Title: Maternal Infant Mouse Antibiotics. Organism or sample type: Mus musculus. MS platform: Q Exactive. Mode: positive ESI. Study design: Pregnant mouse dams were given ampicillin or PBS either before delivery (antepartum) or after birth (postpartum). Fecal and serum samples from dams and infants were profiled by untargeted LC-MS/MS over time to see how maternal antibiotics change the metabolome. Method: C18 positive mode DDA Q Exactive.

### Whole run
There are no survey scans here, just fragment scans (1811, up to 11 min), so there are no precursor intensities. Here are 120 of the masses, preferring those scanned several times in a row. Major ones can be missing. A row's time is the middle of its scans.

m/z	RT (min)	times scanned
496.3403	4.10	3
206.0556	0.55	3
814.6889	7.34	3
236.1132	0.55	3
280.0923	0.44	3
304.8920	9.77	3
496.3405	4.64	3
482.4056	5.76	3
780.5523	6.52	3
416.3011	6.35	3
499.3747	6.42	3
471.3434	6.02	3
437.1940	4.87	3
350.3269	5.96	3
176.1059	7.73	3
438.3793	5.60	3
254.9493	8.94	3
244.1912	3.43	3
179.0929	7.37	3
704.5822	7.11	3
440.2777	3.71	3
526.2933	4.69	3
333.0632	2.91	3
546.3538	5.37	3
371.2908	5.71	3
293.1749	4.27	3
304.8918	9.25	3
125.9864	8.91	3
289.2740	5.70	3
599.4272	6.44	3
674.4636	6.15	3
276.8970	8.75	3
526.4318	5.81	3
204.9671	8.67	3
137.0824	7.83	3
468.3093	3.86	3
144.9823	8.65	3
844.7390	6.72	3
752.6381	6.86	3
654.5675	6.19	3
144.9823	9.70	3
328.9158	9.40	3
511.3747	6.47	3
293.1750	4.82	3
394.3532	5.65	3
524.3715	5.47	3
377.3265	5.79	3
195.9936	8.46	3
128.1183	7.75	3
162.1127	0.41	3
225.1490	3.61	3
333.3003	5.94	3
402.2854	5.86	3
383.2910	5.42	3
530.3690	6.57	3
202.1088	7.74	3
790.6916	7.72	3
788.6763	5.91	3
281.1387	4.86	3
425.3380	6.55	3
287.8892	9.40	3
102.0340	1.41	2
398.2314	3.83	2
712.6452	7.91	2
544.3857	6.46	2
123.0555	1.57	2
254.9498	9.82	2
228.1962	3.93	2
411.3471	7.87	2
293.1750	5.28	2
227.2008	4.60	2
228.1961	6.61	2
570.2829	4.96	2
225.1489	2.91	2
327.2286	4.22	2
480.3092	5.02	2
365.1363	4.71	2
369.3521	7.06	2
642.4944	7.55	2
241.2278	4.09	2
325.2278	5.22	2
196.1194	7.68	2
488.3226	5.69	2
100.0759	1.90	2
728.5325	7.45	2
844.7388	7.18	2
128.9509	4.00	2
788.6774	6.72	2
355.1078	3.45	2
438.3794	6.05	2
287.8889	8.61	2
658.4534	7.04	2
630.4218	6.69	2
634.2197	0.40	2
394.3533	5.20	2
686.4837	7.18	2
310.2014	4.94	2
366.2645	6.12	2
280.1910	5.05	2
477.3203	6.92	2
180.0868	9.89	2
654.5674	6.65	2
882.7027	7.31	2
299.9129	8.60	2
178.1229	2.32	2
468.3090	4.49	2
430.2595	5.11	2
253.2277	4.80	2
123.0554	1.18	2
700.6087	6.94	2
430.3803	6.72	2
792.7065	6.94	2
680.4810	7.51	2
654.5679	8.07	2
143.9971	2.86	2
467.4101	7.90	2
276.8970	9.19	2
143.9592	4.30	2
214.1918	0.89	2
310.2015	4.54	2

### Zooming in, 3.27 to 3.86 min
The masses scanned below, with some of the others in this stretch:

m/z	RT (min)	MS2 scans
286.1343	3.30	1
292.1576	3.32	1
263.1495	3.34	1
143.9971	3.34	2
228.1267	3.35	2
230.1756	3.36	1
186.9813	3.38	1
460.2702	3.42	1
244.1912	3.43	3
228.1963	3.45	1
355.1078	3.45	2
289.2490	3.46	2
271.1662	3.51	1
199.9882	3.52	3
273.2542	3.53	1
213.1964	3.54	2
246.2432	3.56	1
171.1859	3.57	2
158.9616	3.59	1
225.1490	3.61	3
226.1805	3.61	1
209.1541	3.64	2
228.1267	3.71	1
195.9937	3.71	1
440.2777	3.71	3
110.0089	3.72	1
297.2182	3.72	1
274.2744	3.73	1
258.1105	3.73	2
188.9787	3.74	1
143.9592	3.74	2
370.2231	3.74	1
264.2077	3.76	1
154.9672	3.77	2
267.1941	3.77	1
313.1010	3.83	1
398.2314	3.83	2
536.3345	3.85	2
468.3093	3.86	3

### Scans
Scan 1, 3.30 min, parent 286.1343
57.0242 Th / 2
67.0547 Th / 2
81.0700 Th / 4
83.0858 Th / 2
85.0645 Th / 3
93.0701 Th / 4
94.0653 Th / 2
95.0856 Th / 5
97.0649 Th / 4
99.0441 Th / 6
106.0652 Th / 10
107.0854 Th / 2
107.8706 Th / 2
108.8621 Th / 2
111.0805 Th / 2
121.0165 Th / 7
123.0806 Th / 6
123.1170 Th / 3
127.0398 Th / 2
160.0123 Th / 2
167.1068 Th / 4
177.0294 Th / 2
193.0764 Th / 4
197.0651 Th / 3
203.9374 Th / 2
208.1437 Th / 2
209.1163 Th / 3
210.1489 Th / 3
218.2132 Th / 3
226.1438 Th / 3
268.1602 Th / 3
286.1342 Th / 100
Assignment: Small ions: 107.0854 C8H11+, 106.0652 C7H8N+, 95.0856 C7H11+, 94.0653 C6H8N+, 93.0701 C7H9+, 85.0645 C5H9O+, 83.0858 C6H11+, 81.0700 C6H9+, 67.0547 C5H7+.

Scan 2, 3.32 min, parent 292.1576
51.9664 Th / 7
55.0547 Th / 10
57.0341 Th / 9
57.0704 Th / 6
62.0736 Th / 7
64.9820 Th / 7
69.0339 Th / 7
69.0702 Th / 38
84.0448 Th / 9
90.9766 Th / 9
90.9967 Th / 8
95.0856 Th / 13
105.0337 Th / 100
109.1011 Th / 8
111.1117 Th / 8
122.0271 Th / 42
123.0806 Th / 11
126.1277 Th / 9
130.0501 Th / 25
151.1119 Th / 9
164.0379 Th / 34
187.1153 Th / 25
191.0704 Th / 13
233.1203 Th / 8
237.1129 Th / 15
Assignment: C13H26NO4S+; most likely C13H25NO4S as [M+H]+. No structure assigned. Confidence 0.81. Likely class: Carboxylic acids and derivatives. A better scan would help confirm this.
Possible structures for C13H25NO4S [M+H]+ (probability): CCCCCCCC(O)SCC(NC(C)=O)C(=O)O (in silico) (0.07); CCCCCC(CCO)SCC(NC(C)=O)C(=O)O (in silico) (0.03); something else (0.90)
Annotated peaks: 233.1203 C11H21O3S+ (loss of C2H5NO); 187.1153 C10H19OS+; 164.0379 C5H10NO3S+; 151.1119 C10H15O+; 130.0501 C5H8NO3+; 126.1277 C8H16N+; 123.0806 C8H11O+; 122.0271 C3H8NO2S+; 109.1011 C8H13+; 105.0337 C7H5O+; 95.0856 C7H11+; 84.0448 C4H6NO+; 69.0702 C5H9+; 69.0339 C4H5O+; 57.0704 C4H9+; 57.0341 C3H5O+; 55.0547 C4H7+

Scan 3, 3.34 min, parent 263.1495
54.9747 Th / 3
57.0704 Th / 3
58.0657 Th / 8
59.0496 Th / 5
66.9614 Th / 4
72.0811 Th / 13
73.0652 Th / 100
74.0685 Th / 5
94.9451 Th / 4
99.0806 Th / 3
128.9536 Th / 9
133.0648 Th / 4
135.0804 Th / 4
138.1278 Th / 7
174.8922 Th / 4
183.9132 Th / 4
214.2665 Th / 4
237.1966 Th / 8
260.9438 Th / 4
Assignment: Small ions: 138.1278 C9H16N+, 73.0652 C4H9O+, 72.0811 C4H10N+, 59.0496 C3H7O+, 58.0657 C3H8N+.

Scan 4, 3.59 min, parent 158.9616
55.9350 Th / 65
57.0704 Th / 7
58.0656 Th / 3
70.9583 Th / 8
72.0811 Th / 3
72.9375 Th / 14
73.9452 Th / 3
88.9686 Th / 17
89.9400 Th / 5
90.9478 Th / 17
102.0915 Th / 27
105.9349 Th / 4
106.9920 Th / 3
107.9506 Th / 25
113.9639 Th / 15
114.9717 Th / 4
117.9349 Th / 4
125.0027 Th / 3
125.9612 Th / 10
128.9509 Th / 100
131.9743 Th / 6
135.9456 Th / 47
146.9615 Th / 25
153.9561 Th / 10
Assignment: Reads as salt cluster ion. Confidence 0.80.

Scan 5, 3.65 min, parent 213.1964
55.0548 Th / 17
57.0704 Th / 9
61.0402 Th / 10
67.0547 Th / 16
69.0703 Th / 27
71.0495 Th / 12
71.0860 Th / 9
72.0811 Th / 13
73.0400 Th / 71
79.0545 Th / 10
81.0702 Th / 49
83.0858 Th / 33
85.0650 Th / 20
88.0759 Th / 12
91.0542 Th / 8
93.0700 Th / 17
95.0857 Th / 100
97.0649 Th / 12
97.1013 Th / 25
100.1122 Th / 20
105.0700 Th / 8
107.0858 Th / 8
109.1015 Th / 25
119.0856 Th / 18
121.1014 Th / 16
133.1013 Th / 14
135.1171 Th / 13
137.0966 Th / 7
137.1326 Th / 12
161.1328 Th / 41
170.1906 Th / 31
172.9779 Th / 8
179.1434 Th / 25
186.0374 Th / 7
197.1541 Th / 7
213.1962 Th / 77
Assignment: C12H25N2O+; most likely C12H24N2O as [M+H]+. No structure assigned. Confidence 0.78.
Possible structures for C12H24N2O [M+H]+ (probability): C=CCCCCCCCCCNC(N)=O (in silico) (0.20); something else (0.80)
Annotated peaks: 213.1962 precursor; 170.1906 C11H24N+ (loss of HNCO); 137.1326 C10H17+ (loss of C2H8N2O); 135.1171 C10H15+; 121.1014 C9H13+; 109.1015 C8H13+; 107.0858 C8H11+; 105.0700 C8H9+; 100.1122 C6H14N+; 97.1013 C7H13+; 97.0649 C6H9O+; 95.0857 C7H11+; 93.0700 C7H9+; 91.0542 C7H7+; 88.0759 C4H10NO+; 85.0650 C5H9O+; 83.0858 C6H11+; 81.0702 C6H9+; 79.0545 C6H7+; 73.0400 C2H5N2O+; 72.0811 C4H10N+; 71.0860 C5H11+; 71.0495 C4H7O+; 69.0703 C5H9+; 67.0547 C5H7+; 57.0704 C4H9+; 55.0548 C4H7+

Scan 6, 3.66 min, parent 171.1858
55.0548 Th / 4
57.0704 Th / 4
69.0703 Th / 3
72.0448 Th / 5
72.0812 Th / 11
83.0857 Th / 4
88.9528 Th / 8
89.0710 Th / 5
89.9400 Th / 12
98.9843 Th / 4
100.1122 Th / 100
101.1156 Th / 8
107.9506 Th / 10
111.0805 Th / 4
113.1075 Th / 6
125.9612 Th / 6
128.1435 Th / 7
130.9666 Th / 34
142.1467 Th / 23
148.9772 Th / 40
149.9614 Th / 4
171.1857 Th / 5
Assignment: C10H23N2+; most likely C10H22N2 as [M+H]+. No structure assigned. Confidence 0.85.
Annotated peaks: 171.1857 precursor; 128.1435 C8H18N+ (loss of C2H5N); 113.1075 C6H13N2+ (loss of C4H10); 100.1122 C6H14N+ (loss of C4H9N); 72.0812 C4H10N+ (loss of C6H13N)

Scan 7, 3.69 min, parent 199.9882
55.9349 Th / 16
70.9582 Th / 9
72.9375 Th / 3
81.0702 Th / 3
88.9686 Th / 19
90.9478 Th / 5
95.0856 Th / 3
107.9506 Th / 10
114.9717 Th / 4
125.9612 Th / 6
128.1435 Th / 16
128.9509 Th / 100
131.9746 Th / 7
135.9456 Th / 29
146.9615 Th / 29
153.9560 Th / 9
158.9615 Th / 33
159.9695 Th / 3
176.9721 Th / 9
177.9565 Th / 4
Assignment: Reads as inorganic or metal-containing ion. Confidence 0.80.

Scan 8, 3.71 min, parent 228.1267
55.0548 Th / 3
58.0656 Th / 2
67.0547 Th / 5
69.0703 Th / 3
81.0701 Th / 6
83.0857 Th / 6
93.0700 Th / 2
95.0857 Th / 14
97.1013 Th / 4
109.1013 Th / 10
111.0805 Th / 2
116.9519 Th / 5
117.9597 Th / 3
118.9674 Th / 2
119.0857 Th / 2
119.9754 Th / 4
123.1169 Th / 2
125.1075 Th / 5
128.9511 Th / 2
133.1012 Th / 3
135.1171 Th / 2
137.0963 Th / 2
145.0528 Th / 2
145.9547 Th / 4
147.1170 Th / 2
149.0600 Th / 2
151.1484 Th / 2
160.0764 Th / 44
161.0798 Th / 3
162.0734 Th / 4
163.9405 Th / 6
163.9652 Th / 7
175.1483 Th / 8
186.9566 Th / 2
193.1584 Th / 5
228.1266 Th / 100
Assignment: Small ions: 147.1170 C11H15+, 133.1012 C10H13+, 125.1075 C7H13N2+, 119.0857 C9H11+, 109.1013 C8H13+, 97.1013 C7H13+, 95.0857 C7H11+, 83.0857 C6H11+, 81.0701 C6H9+, 69.0703 C5H9+, 67.0547 C5H7+.

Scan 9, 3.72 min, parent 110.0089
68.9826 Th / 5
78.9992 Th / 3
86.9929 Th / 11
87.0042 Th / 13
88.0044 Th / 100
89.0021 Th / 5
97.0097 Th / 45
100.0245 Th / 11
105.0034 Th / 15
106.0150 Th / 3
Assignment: Reads as magnesium adduct ion (MgC3H4NO2+). A better scan would help confirm this. Confidence 0.94.

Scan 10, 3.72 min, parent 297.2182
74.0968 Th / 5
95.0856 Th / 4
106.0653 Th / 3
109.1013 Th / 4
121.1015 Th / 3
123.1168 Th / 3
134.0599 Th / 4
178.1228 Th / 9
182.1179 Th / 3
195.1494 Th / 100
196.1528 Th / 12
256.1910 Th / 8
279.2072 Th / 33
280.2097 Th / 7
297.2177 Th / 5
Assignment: Composition C16H29N2O3+; not identified further. A better scan would help confirm this. Confidence 0.90.
Annotated peaks: 297.2177 precursor; 279.2072 C16H27N2O2+ (loss of H2O); 256.1910 C14H26NO3+ (loss of C2H3N); 195.1494 C11H19N2O+; 178.1228 C11H16NO+; 95.0856 C7H11+; 74.0968 C4H12N+

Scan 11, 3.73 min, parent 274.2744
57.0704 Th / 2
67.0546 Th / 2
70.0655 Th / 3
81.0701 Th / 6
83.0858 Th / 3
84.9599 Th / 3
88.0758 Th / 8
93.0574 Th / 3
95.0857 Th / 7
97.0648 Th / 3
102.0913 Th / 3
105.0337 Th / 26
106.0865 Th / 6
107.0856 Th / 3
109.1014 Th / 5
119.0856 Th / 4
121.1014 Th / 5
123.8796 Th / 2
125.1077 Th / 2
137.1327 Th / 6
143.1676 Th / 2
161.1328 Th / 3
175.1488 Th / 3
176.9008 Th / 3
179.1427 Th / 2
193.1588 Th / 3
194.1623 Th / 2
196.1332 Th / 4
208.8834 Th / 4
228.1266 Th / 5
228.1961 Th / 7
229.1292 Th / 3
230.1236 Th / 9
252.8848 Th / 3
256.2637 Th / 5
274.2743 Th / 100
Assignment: Ion formula probably C16H36NO2+.

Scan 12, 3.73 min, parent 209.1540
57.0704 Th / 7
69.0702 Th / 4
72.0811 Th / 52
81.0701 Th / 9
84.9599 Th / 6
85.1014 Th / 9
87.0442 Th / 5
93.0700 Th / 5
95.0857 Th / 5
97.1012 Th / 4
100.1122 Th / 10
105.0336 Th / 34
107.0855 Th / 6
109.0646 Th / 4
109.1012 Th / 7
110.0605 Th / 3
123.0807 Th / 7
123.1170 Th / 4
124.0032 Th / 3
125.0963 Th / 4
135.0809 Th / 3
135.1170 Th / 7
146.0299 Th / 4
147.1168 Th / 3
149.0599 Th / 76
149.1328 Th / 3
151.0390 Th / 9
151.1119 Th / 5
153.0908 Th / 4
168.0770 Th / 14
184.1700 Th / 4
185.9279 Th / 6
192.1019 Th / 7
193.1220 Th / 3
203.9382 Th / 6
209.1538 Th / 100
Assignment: Composition C13H21O2+; not identified further. A better scan would help confirm this.

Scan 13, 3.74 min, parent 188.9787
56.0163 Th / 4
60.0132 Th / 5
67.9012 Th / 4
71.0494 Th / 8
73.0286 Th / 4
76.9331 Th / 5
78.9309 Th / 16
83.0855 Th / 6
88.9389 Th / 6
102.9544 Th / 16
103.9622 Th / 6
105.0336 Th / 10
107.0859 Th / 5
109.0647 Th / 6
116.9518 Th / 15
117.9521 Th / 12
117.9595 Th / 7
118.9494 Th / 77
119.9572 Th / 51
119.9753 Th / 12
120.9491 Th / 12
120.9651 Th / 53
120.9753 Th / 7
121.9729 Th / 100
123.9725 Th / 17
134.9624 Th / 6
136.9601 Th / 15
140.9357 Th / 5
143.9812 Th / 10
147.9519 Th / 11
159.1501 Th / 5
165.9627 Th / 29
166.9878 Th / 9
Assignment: Reads as inorganic or metal-containing ion. Confidence 0.80.

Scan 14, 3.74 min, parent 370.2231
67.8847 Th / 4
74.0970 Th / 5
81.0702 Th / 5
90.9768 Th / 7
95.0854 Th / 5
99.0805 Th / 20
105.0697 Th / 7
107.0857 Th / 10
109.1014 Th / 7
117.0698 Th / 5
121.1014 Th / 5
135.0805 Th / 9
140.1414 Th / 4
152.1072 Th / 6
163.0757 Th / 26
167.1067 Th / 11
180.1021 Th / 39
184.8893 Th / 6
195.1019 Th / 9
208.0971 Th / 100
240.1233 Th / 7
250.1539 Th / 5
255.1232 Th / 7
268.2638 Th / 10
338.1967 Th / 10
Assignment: Ranked ion formulas (unconfirmed): C19H32NO6+, score 0.73. Assuming C19H32NO6+: assigned ions: 338.1967 C18H28NO5+, 255.1232 C13H19O5+, 240.1233 C12H18NO4+, 208.0971 C11H14NO3+, 195.1019 C11H15O3+, 180.1021 C10H14NO2+, 167.1067 C10H15O2+, 163.0757 C10H11O2+, 152.1072 C9H14NO+, 135.0805 C9H11O+, 121.1014 C9H13+, 117.0698 C9H9+, 109.1014 C8H13+, 107.0857 C8H11+, 105.0697 C8H9+, 99.0805 C6H11O+, 95.0854 C7H11+, 81.0702 C6H9+.

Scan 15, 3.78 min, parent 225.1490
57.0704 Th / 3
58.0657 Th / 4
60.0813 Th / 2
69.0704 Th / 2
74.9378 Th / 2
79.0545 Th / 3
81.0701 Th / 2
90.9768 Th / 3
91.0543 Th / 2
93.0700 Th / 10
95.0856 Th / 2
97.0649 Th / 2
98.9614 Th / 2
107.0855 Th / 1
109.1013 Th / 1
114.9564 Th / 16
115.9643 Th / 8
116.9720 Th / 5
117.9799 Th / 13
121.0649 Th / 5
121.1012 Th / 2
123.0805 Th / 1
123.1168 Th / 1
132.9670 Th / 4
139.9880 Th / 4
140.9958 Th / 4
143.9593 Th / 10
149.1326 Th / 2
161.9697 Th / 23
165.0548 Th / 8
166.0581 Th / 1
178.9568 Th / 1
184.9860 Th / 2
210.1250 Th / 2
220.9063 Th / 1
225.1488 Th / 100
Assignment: Ion formula probably C13H21O3+. Another ion of the same compound would help confirm this.

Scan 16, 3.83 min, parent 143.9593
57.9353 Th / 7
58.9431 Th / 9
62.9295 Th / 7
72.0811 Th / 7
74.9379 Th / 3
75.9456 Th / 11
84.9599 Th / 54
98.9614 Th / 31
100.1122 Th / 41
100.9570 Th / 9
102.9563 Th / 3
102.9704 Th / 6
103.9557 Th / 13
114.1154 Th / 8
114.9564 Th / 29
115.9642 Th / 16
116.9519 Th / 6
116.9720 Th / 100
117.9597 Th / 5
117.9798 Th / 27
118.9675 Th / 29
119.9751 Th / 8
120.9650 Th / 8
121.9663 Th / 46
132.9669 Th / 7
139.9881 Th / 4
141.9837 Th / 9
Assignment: Reads as inorganic or metal-containing ion. Confidence 0.80.

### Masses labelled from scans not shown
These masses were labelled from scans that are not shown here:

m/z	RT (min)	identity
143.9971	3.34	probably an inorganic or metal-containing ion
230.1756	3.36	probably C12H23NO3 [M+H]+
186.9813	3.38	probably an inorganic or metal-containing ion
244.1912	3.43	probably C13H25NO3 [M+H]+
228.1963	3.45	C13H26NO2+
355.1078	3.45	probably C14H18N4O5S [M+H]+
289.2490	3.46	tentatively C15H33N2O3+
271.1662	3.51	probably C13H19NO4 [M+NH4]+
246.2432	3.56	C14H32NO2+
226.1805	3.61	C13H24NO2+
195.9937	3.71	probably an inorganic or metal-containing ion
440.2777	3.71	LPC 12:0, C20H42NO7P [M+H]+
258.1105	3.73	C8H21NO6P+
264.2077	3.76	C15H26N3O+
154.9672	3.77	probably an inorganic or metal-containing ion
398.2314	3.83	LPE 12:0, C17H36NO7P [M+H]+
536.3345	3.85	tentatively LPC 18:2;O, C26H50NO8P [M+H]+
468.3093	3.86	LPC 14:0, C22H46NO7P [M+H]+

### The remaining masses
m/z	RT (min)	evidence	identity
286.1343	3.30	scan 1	unlabelled
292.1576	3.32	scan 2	probably C13H25NO4S [M+H]+
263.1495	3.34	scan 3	unlabelled
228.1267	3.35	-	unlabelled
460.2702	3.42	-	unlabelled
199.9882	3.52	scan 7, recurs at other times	probably an inorganic or metal-containing ion (perhaps background, or a peak's tail)
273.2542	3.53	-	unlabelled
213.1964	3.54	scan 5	probably C12H24N2O [M+H]+
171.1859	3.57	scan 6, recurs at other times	probably C10H22N2 [M+H]+ (perhaps background, or a peak's tail)
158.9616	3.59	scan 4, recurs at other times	probably a salt cluster ion (perhaps background, or a peak's tail)
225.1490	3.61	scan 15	tentatively C13H21O3+
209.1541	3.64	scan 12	probably C13H21O2+
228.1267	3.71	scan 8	unlabelled
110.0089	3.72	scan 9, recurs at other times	probably a magnesium adduct ion (perhaps background, or a peak's tail)
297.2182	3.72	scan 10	probably C16H29N2O3+
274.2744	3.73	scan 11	tentatively C16H36NO2+
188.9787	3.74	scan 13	probably an inorganic or metal-containing ion
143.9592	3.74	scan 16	probably an inorganic or metal-containing ion
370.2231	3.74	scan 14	unlabelled
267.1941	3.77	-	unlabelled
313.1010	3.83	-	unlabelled